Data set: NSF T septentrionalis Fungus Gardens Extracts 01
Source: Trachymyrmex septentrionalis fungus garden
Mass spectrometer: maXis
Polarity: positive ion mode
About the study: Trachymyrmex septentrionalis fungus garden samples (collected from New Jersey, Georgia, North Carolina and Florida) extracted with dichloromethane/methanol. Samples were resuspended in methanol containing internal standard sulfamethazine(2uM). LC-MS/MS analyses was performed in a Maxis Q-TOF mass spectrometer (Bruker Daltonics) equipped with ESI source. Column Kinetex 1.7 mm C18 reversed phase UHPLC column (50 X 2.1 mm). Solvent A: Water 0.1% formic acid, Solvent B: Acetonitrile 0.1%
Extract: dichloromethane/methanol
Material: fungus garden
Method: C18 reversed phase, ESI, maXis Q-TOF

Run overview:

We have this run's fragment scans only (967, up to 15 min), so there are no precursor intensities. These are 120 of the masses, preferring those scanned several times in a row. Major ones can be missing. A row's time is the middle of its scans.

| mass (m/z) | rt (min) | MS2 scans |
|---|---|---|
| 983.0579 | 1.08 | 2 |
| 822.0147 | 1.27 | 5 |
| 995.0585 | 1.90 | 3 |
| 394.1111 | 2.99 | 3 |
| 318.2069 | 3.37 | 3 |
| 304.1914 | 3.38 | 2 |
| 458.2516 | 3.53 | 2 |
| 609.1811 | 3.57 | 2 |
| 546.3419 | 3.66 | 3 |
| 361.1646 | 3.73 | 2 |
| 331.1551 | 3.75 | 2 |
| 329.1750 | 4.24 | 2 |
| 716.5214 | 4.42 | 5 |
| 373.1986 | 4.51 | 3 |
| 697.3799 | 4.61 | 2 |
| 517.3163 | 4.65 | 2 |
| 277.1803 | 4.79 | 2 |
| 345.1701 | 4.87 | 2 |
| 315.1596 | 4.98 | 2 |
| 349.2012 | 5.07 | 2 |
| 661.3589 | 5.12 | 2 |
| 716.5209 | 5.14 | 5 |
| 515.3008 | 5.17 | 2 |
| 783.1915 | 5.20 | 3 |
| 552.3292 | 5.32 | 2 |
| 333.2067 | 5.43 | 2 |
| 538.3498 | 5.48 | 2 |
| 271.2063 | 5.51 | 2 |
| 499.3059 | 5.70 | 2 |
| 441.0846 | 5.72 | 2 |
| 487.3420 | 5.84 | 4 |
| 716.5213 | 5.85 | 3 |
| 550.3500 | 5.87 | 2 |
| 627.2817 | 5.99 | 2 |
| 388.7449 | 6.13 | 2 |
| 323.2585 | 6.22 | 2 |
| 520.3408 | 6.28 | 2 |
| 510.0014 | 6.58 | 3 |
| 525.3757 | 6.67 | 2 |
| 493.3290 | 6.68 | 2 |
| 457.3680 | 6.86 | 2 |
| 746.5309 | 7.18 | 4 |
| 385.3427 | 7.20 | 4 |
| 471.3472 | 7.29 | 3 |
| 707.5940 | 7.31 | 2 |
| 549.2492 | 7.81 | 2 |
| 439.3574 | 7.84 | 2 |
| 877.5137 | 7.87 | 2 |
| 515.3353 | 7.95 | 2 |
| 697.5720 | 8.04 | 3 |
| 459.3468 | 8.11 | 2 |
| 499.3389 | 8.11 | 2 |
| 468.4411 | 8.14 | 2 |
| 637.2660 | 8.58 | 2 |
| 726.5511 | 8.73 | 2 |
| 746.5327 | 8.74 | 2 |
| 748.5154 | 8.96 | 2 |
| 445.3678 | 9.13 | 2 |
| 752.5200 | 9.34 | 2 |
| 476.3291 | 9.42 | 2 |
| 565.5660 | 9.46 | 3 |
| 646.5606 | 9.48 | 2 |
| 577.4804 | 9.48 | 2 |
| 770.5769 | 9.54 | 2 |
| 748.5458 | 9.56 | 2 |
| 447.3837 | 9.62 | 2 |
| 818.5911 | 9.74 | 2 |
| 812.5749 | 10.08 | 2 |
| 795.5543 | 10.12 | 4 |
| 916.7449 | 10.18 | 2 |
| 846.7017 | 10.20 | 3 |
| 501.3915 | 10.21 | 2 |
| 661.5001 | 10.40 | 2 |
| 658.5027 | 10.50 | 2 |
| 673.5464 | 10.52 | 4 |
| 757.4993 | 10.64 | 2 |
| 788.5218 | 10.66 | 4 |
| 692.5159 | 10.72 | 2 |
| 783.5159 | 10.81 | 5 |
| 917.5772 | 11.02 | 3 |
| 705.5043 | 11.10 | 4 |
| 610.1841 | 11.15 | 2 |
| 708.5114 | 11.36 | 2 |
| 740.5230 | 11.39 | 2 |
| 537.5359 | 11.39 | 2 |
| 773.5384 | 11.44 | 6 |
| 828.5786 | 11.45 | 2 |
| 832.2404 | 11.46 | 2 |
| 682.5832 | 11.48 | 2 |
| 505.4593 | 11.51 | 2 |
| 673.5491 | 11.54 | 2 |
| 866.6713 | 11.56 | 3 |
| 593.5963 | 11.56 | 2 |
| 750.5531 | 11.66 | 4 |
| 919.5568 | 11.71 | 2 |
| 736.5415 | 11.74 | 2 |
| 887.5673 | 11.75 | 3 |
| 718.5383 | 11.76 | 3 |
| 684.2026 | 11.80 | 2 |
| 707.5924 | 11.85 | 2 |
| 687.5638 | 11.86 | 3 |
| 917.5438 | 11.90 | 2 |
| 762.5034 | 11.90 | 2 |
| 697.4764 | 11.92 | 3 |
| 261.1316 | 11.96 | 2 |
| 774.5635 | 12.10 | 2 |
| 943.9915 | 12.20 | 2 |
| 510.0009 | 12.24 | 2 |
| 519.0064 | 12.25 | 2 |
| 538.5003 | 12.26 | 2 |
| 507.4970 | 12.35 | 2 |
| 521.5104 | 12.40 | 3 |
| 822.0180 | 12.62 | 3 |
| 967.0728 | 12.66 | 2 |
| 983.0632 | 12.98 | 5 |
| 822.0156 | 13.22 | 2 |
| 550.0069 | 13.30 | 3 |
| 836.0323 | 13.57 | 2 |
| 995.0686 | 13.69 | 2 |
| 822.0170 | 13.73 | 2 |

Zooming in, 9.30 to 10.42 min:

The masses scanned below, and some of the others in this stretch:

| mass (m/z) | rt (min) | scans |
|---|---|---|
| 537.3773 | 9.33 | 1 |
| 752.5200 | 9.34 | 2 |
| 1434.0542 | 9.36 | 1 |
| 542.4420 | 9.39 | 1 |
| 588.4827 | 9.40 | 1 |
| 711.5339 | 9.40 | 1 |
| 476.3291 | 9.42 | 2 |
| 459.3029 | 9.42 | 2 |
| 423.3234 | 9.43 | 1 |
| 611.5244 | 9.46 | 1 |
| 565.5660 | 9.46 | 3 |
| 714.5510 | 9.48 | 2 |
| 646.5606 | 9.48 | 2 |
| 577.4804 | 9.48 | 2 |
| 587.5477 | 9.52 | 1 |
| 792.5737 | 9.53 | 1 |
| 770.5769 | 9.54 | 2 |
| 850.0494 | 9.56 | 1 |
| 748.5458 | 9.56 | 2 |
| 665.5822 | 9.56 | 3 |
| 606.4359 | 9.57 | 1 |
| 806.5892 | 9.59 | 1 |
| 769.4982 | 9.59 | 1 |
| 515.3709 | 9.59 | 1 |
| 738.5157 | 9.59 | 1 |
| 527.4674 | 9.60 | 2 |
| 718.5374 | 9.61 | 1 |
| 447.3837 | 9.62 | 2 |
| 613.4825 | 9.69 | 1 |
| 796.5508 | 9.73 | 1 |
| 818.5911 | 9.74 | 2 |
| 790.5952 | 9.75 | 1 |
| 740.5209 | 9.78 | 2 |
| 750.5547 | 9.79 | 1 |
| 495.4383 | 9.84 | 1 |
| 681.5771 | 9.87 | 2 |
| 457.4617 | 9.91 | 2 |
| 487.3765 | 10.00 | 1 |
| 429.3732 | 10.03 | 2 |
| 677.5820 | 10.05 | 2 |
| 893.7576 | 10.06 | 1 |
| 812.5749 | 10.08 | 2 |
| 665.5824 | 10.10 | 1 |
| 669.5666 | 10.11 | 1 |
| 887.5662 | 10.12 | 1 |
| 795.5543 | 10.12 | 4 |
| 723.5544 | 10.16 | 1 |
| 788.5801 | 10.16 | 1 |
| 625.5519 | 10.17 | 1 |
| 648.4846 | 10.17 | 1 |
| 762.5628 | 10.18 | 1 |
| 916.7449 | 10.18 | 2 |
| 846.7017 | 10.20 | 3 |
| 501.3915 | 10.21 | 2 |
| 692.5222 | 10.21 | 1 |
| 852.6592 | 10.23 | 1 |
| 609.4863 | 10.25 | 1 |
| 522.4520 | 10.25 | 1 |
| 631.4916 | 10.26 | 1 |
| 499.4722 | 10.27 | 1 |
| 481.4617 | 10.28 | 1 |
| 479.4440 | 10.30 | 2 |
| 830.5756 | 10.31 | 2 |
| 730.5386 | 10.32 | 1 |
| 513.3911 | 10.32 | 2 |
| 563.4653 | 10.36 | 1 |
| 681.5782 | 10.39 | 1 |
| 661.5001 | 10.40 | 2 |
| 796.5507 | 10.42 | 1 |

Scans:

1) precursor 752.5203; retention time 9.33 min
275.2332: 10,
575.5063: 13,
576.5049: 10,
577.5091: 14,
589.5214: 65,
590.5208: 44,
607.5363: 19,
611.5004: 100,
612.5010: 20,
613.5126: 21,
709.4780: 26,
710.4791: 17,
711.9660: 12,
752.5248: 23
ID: Best ion formula, uncertain: C42H75NO8P+. Class: Glycerophospholipids.
Peak assignments:
752.5248 C42H75NO8P+ precursor
709.4780 C40H70O8P+ loss of C2H5N
575.5063 C40H65NO+•

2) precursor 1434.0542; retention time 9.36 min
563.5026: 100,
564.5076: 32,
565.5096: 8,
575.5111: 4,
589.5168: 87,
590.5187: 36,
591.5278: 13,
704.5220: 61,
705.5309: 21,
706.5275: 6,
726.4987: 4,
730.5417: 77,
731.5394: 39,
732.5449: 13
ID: Best ion formula, uncertain: C76H152N2NaO16P2+. This ion alone may not settle the call. Much of the strong signal is not assigned to this ion.

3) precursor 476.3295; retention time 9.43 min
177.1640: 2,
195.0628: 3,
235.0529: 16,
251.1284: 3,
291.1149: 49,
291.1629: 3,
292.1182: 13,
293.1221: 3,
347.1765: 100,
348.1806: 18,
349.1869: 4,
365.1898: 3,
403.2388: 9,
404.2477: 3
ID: [M+NH4]+ of C28H43O3P; best candidate, uncertain: bis(2,4-ditert-butylphenyl) hydrogen phosphite, CC(C)(C)c1ccc(OP(O)Oc2ccc(C(C)(C)C)cc2C(C)(C)C)c(C(C)(C)C)c1. Class: Benzene and substituted derivatives.
Peak assignments:
403.2388 C24H36O3P+ loss of C4H11N
347.1765 C20H28O3P+
291.1149 C16H20O3P+
Ranked candidates for C28H43O3P [M+NH4]+:
bis(2,4-ditert-butylphenyl) hydrogen phosphite, CC(C)(C)c1ccc(OP(O)Oc2ccc(C(C)(C)C)cc2C(C)(C)C)c(C(C)(C)C)c1: 0.56
other: 0.44

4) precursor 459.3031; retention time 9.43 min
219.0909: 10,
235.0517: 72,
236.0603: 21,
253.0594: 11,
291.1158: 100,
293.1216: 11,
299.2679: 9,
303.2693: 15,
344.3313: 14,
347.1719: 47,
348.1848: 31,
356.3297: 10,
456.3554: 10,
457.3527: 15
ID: Elutes with scan 3, and together they fit one molecule, C28H43O3P, as [M+NH4]+ there and [M+H]+ here. That would make the ion C28H44O3P+.

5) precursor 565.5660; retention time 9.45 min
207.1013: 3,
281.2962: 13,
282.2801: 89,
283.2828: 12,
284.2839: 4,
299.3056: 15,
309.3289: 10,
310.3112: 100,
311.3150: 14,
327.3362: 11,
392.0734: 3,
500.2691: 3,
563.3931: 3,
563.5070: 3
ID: Likely N-[2-(hexadecanoylamino)ethyl]octadecanamide, CCCCCCCCCCCCCCCCCC(=O)NCCNC(=O)CCCCCCCCCCCCCCC or a close isomer (C36H72N2O2, [M+H]+).
Peak assignments:
327.3362 C20H43N2O+
310.3112 C20H40NO+
299.3056 C18H39N2O+
282.2801 C18H36NO+
281.2962 C18H37N2+

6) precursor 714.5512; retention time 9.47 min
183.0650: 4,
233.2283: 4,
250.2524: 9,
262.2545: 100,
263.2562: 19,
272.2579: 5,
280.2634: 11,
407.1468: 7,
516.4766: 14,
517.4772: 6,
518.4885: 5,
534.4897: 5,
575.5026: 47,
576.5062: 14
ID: Best ion formula, uncertain: C40H76NO9+. A better scan would help confirm this.

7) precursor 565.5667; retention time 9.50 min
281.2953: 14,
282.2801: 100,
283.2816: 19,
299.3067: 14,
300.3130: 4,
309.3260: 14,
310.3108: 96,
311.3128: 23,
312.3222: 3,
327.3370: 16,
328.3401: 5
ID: Likely N-[2-(hexadecanoylamino)ethyl]octadecanamide, CCCCCCCCCCCCCCCCCC(=O)NCCNC(=O)CCCCCCCCCCCCCCC or a close isomer (C36H72N2O2, [M+H]+). Class: Fatty Acyls.
Peak assignments:
327.3370 C20H43N2O+
310.3108 C20H40NO+
309.3260 C20H41N2+
299.3067 C18H39N2O+
282.2801 C18H36NO+
281.2953 C18H37N2+

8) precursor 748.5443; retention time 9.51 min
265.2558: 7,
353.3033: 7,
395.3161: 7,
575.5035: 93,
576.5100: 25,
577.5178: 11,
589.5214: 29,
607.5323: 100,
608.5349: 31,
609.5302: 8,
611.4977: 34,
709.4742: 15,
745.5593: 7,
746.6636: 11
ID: Best ion formula, uncertain: C40H79NO9P+. Class: Glycerophospholipids.
Peak assignments:
611.4977 C33H72O7P+
577.5178 C37H69O4+
576.5100 C33H71NO4P+
575.5035 C37H67O4+
395.3161 C24H43O4+
353.3033 C22H41O3+

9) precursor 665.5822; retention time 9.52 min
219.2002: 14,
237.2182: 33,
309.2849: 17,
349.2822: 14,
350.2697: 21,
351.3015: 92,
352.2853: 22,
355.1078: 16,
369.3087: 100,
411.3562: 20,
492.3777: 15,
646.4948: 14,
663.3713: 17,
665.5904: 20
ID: Best ion formula, uncertain: C40H77N2O5+.

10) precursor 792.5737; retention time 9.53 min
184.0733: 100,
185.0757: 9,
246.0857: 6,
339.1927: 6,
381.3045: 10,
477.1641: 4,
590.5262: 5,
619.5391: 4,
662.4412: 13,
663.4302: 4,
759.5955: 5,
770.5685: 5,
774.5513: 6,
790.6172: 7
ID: A weak lead: PC 34:1;O2, C42H82NO10P, [M+H]+.
Peak assignments:
662.4412 C34H65NO9P+
619.5391 C36H76O5P+
339.1927 C15H32O6P+
184.0733 C5H15NO4P+

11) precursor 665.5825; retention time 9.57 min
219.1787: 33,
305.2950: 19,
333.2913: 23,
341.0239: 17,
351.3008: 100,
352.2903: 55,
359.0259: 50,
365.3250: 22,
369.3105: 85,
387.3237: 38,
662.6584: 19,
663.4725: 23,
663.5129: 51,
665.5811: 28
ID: Best ion formula, uncertain: C40H77N2O5+.

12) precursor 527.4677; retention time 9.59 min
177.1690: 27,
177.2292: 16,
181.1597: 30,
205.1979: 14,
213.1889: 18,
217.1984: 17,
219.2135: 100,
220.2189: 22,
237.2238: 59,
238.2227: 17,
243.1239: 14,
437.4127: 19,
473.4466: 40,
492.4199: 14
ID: Ion formula C32H63O5+; adduct and structure open. A better scan would help confirm this. Much of the strong signal is not assigned to this ion.

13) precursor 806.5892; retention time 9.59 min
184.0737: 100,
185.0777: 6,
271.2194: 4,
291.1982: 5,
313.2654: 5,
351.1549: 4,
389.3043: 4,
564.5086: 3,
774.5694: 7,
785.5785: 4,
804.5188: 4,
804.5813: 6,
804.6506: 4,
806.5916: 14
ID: A weak lead: PS 37:0, C43H84NO10P, [M+H]+.
Peak assignments:
806.5916 C43H85NO10P+ precursor
389.3043 C25H41O3+
184.0737 C5H15NO4P+

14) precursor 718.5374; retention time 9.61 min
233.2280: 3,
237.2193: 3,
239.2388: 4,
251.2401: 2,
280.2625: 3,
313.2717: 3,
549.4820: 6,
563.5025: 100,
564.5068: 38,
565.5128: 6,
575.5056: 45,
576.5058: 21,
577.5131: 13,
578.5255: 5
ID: Ion formula C39H77NO8P+; adduct and structure open. Class: Glycerophospholipids.
Peak assignments:
578.5255 C33H73NO4P+
575.5056 C37H67O4+
563.5025 C36H67O4+

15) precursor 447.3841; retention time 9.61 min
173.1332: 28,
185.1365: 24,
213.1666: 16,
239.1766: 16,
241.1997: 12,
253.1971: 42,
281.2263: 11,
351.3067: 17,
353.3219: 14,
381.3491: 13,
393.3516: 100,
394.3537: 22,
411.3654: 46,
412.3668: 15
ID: Ion formula C29H51O3+; adduct and structure open. A better scan would help confirm this.

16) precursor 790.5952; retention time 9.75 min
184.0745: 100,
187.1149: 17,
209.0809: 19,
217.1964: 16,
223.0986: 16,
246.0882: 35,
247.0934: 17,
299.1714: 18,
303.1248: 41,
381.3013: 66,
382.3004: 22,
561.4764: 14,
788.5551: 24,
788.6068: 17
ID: Best ion formula, uncertain: C43H85NO9P+.

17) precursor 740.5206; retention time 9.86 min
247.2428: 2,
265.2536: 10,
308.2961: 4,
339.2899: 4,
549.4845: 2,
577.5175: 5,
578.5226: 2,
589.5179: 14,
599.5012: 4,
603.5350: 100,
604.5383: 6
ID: Best ion formula, uncertain: C41H75NO8P+. A better scan would help confirm this.
Peak assignments:
603.5350 C39H71O4+
599.5012 C39H67O4+
589.5179 C38H69O4+
577.5175 C37H69O4+
339.2899 C21H39O3+
265.2536 C18H33O+

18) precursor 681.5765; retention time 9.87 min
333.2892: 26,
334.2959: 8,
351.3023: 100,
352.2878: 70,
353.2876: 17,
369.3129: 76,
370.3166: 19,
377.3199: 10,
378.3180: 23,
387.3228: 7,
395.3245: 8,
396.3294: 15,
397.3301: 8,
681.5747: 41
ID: Best ion formula, uncertain: C40H77N2O6+. A better scan would help confirm this.

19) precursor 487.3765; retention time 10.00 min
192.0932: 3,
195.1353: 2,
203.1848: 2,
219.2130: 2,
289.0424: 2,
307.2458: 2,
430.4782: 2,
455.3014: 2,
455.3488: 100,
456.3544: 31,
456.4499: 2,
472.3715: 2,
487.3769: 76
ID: Best ion formula, uncertain: C31H51O4+. A better scan would help confirm this.

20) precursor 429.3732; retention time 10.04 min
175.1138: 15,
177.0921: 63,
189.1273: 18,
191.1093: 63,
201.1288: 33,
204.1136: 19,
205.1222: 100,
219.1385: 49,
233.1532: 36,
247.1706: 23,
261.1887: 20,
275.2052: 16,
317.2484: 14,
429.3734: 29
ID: Ion formula C29H49O2+; adduct and structure open. A better scan would help confirm this.

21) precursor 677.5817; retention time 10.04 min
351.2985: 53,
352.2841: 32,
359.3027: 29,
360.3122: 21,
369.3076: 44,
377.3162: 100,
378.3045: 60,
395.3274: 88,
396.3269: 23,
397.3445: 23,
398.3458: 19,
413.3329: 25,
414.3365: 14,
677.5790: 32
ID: Tentatively CCCCCC=CCC=CCCCCCCCCCC(=O)OC(CCCCCCCC)CCCCCCC(=O)NC(CCCN)C(=O)O or a related isomer (C41H76N2O5, [M+H]+).
Peak assignments:
677.5790 C41H77N2O5+ precursor
395.3274 C23H43N2O3+
377.3162 C23H41N2O2+
360.3122 C20H42NO4+
352.2841 C21H38NO3+
Ranked candidates for C41H76N2O5 [M+H]+:
CCCCCC=CCC=CCCCCCCCCCC(=O)OC(CCCCCCCC)CCCCCCC(=O)NC(CCCN)C(=O)O: 0.13
CCCCCC=CCC=CCCCCCCCCCC(=O)OC(CCCCCCC)CCCCCCCC(=O)NC(CCCN)C(=O)O (in silico): 0.03
other: 0.84

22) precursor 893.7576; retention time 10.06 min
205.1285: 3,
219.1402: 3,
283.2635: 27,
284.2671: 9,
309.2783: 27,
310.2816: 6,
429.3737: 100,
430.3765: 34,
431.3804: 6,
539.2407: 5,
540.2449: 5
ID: Best ion formula, uncertain: C58H101O6+.
Peak assignments:
429.3737 C29H49O2+
309.2783 C20H37O2+
283.2635 C18H35O2+

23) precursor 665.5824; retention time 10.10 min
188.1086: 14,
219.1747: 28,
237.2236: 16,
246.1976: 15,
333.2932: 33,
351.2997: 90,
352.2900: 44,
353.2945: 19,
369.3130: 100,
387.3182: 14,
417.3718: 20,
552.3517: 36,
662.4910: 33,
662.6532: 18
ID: Best ion formula, uncertain: C40H77N2O5+.

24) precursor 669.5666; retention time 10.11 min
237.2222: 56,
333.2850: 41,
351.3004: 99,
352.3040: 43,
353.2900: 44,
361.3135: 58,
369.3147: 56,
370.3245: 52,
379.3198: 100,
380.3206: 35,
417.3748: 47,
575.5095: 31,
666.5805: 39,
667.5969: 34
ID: Best ion formula, uncertain: C40H77O7+. A better scan would help confirm this. Much of the strong signal is not assigned to this ion.

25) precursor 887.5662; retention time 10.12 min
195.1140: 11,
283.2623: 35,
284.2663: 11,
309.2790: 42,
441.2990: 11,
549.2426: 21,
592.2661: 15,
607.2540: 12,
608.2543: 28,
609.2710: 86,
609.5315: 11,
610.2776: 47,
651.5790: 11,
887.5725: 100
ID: C55H75N4O6+; most likely C55H74N4O6 as [M+H]+. No structure assigned. Class: Tetrapyrroles and derivatives.
Peak assignments:
887.5725 C55H75N4O6+ precursor
610.2776 C35H38N4O6+•
609.2710 C35H37N4O6+
607.2540 C35H35N4O6+
592.2661 C37H38NO6+
309.2790 C20H37O2+
283.2623 C18H35O2+
Ranked candidates for C55H74N4O6 [M+H]+:
Bacteriochlorophyll B, CC=C1c2cc3[nH]c4c(c3C)C(=O)C(C(=O)OC)c4c3nc(cc4[nH]c(cc(n2)C1C)c(C(C)=O)c4C)C(C)C3CCC(=O)OCC=C(C)CCCC(C)CCCC(C)CCCC(C)C: 0.20
C=Cc1c2[nH]c(c1C)C=C1NC(=C3c4[nH]c(c(C)c4C(=O)C3C(=O)OC)C=c3[nH]c(c(C=O)c3CC)=C2)C(CCC(=O)OCC=C(C)CCCC(C)CCCC(C)CCCC(C)C)C1C: 0.04
C=Cc1c(C)c2cc3nc(c4c5[nH]c(cc6nc(cc1[nH]2)C(CO)=C6CC)c(C)c5C(O)=C4C(=O)OC)C(CCC(=O)OCC=C(C)CCCC(C)CCCC(C)CCCC(C)C)C3C: 0.03
C=Cc1c(=CO)c2cc3nc(c4c5nc(cc6[nH]c(cc1[nH]2)c(C)c6CC)=C(C)C5=C(O)C4C(=O)OC)C(CCC(=O)OCC=C(C)CCCC(C)CCCC(C)CCCC(C)C)C3C: 0.03
other: 0.70

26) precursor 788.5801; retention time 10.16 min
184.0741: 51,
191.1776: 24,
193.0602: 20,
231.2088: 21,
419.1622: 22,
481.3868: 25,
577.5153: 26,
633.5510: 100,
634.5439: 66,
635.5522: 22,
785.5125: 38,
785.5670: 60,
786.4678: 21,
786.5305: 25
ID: Best ion formula, uncertain: C43H83NO9P+.

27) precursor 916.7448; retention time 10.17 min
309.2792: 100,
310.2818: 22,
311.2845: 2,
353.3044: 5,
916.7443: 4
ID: Best ion formula, uncertain: C52H102NO11+.
Peak assignments:
916.7443 C52H102NO11+ precursor
353.3044 C22H41O3+
309.2792 C20H37O2+
Ranked candidates for C52H98O11 [M+NH4]+:
CCCCCCCCC=CCCCCCCCC(=O)OCCOCCOCCOCCOCCOCCOCCOCCOC(=O)CCCCCCCC=CCCCCCCCC (in silico): 0.22
other: 0.78

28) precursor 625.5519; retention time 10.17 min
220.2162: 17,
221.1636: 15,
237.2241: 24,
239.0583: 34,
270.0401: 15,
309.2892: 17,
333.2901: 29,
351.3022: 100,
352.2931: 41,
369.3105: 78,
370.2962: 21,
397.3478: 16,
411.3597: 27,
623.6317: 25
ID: Ion formula C37H73N2O5+; adduct and structure open. A better scan would help confirm this.

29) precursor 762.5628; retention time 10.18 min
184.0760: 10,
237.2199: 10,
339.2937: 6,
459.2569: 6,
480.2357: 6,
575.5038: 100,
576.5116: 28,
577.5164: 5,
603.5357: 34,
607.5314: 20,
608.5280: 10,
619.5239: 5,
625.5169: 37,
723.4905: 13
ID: Best ion formula, uncertain: C41H81NO9P+.
Peak assignments:
625.5169 C34H74O7P+
607.5314 C38H71O5+
603.5357 C39H71O4+
575.5038 C37H67O4+
480.2357 C21H39NO9P+
237.2199 C16H29O+
184.0760 C12H10NO+

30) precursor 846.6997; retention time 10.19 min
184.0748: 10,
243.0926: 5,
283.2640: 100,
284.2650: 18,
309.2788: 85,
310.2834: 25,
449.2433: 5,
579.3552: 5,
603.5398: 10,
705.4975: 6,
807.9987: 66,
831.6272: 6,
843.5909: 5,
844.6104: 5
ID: C48H96NO10+; most likely C48H92O10 as [M+NH4]+. No structure assigned.
Peak assignments:
309.2788 C20H37O2+
283.2640 C18H35O2+
184.0748 C12H10NO+

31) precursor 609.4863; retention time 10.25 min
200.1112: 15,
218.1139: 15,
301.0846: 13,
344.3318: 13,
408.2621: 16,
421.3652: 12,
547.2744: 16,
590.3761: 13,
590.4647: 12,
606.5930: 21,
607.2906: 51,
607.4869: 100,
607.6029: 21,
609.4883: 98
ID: Best ion formula, uncertain: C40H65O4+.

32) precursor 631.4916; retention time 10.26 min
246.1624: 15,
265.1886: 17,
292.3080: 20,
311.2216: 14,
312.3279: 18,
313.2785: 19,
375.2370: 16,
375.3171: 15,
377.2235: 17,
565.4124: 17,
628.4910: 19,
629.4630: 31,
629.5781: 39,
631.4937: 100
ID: Best ion formula, uncertain: C37H68NaO6+. This ion alone may not settle the call.

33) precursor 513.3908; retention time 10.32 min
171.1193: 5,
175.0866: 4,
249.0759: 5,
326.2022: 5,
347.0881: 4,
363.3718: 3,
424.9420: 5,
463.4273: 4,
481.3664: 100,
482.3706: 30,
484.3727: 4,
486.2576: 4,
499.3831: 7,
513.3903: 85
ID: Best ion formula, uncertain: C31H54NaO4+.
Peak assignments:
513.3903 C31H54NaO4+ precursor
481.3664 C30H50NaO3+ loss of CH4O

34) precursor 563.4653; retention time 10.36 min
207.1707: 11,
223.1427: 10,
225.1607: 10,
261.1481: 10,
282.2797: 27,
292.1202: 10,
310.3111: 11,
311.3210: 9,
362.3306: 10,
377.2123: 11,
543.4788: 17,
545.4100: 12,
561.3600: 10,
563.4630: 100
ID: Best ion formula, uncertain: C33H64NaO5+. This ion alone may not settle the call.

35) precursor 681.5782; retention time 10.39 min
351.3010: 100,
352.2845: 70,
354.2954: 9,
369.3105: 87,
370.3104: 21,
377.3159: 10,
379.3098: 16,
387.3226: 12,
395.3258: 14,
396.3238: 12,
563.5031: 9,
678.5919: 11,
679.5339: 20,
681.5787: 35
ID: Best ion formula, uncertain: C40H77N2O6+. Class: Carboxylic acids and derivatives.
Peak assignments:
681.5787 C40H77N2O6+ precursor
563.5031 C36H67O4+
395.3258 C23H43N2O3+
387.3226 C21H43N2O4+
377.3159 C23H41N2O2+
370.3104 C25H40NO+
369.3105 C21H41N2O3+
352.2845 C21H38NO3+
351.3010 C21H39N2O2+

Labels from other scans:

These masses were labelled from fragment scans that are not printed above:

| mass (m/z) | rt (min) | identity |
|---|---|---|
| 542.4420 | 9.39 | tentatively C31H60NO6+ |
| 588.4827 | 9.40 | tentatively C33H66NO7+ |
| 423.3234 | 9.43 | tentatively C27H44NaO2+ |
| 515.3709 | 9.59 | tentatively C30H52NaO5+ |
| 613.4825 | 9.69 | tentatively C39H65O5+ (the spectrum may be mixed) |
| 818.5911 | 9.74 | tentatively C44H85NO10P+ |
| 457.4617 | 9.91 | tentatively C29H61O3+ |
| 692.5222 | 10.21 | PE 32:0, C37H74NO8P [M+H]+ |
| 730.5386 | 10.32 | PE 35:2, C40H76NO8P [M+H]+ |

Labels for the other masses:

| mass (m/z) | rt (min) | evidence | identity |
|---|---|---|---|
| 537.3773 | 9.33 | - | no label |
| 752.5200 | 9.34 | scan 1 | tentatively C42H75NO8P+ |
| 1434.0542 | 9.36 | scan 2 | tentatively C76H152N2NaO16P2+ (the spectrum may be mixed) |
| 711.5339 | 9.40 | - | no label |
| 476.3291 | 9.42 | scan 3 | tentatively bis(2,4-ditert-butylphenyl) hydrogen phosphite, C28H43O3P [M+NH4]+, usually a lab contaminant |
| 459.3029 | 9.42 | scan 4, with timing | probably [M+H]+ of the molecule that gives 476.3291 (C28H43O3P), usually a lab contaminant |
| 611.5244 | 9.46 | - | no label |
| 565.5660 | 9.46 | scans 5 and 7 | likely N-[2-(hexadecanoylamino)ethyl]octadecanamide or an isomer, C36H72N2O2 [M+H]+, usually a lab contaminant |
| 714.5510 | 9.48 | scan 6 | tentatively C40H76NO9+ |
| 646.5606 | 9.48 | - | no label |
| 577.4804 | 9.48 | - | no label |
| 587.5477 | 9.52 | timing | probably [M+Na]+ of the molecule that gives 565.5660 (likely N-[2-(hexadecanoylamino)ethyl]octadecanamide or an isomer), usually a lab contaminant |
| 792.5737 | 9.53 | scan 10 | tentatively PC 34:1;O2, C42H82NO10P [M+H]+ |
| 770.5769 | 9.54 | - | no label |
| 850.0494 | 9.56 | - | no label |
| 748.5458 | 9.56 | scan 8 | tentatively C40H79NO9P+ |
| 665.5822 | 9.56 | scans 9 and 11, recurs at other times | tentatively C40H77N2O5+ (perhaps background, or a peak's tail) |
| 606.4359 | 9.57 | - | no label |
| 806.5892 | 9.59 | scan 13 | tentatively PS 37:0, C43H84NO10P [M+H]+ |
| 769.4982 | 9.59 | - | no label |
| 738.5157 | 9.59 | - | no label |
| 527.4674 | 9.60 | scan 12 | probably C32H63O5+ (the spectrum may be mixed) |
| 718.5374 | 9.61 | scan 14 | C39H77NO8P+ |
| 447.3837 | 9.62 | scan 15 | probably C29H51O3+ |
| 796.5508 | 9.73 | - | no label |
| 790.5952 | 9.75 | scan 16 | tentatively C43H85NO9P+ |
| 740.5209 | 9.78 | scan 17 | tentatively C41H75NO8P+ |
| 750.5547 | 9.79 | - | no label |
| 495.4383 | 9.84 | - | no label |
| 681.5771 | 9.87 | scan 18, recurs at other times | tentatively C40H77N2O6+ (perhaps background, or a peak's tail) |
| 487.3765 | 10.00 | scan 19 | tentatively C31H51O4+ |
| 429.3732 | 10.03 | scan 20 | probably C29H49O2+ |
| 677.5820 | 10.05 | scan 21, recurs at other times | tentatively CCCCCC=CCC=CCCCCCCCCCC(=O)OC(CCCCCCCC)CCCCCCC(=O)NC(CCCN)C(=O)O or an isomer, C41H76N2O5 [M+H]+ (perhaps background, or a peak's tail) |
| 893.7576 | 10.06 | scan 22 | tentatively C58H101O6+ |
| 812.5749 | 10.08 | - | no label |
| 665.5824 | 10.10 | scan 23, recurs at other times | tentatively C40H77N2O5+ (perhaps background, or a peak's tail) |
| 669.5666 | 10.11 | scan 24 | tentatively C40H77O7+ (the spectrum may be mixed) |
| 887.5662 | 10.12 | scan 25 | probably C55H74N4O6 [M+H]+ |
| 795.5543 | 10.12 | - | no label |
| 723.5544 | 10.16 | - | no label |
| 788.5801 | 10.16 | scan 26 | tentatively C43H83NO9P+ |
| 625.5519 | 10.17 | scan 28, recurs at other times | probably C37H73N2O5+ (perhaps background, or a peak's tail) |
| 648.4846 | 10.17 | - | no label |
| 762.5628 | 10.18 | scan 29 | tentatively C41H81NO9P+ |
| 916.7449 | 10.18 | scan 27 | tentatively C52H102NO11+ |
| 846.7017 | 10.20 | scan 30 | probably C48H92O10 [M+NH4]+ |
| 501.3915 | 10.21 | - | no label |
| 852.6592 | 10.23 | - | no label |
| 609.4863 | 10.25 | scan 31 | tentatively C40H65O4+ |
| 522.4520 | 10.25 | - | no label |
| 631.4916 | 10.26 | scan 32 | tentatively C37H68NaO6+ |
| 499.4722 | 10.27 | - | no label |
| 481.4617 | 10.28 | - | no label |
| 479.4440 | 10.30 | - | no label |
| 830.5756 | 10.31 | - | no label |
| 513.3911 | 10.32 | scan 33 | tentatively C31H54NaO4+ |
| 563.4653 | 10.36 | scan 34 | tentatively C33H64NaO5+ |
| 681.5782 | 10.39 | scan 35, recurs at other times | tentatively C40H77N2O6+ (perhaps background, or a peak's tail) |
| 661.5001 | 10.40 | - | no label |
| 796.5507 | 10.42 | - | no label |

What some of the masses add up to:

- At 9.42 min, 2 masses probably come from one molecule, tentatively bis(2,4-ditert-butylphenyl) hydrogen phosphite (C28H43O3P), usually a lab contaminant: 476.3291 [M+NH4]+ and 459.3029 [M+H]+.
- At 9.46 min, 2 masses probably come from one molecule, likely N-[2-(hexadecanoylamino)ethyl]octadecanamide or an isomer (C36H72N2O2), usually a lab contaminant: 565.5660 [M+H]+ and 587.5477 [M+Na]+.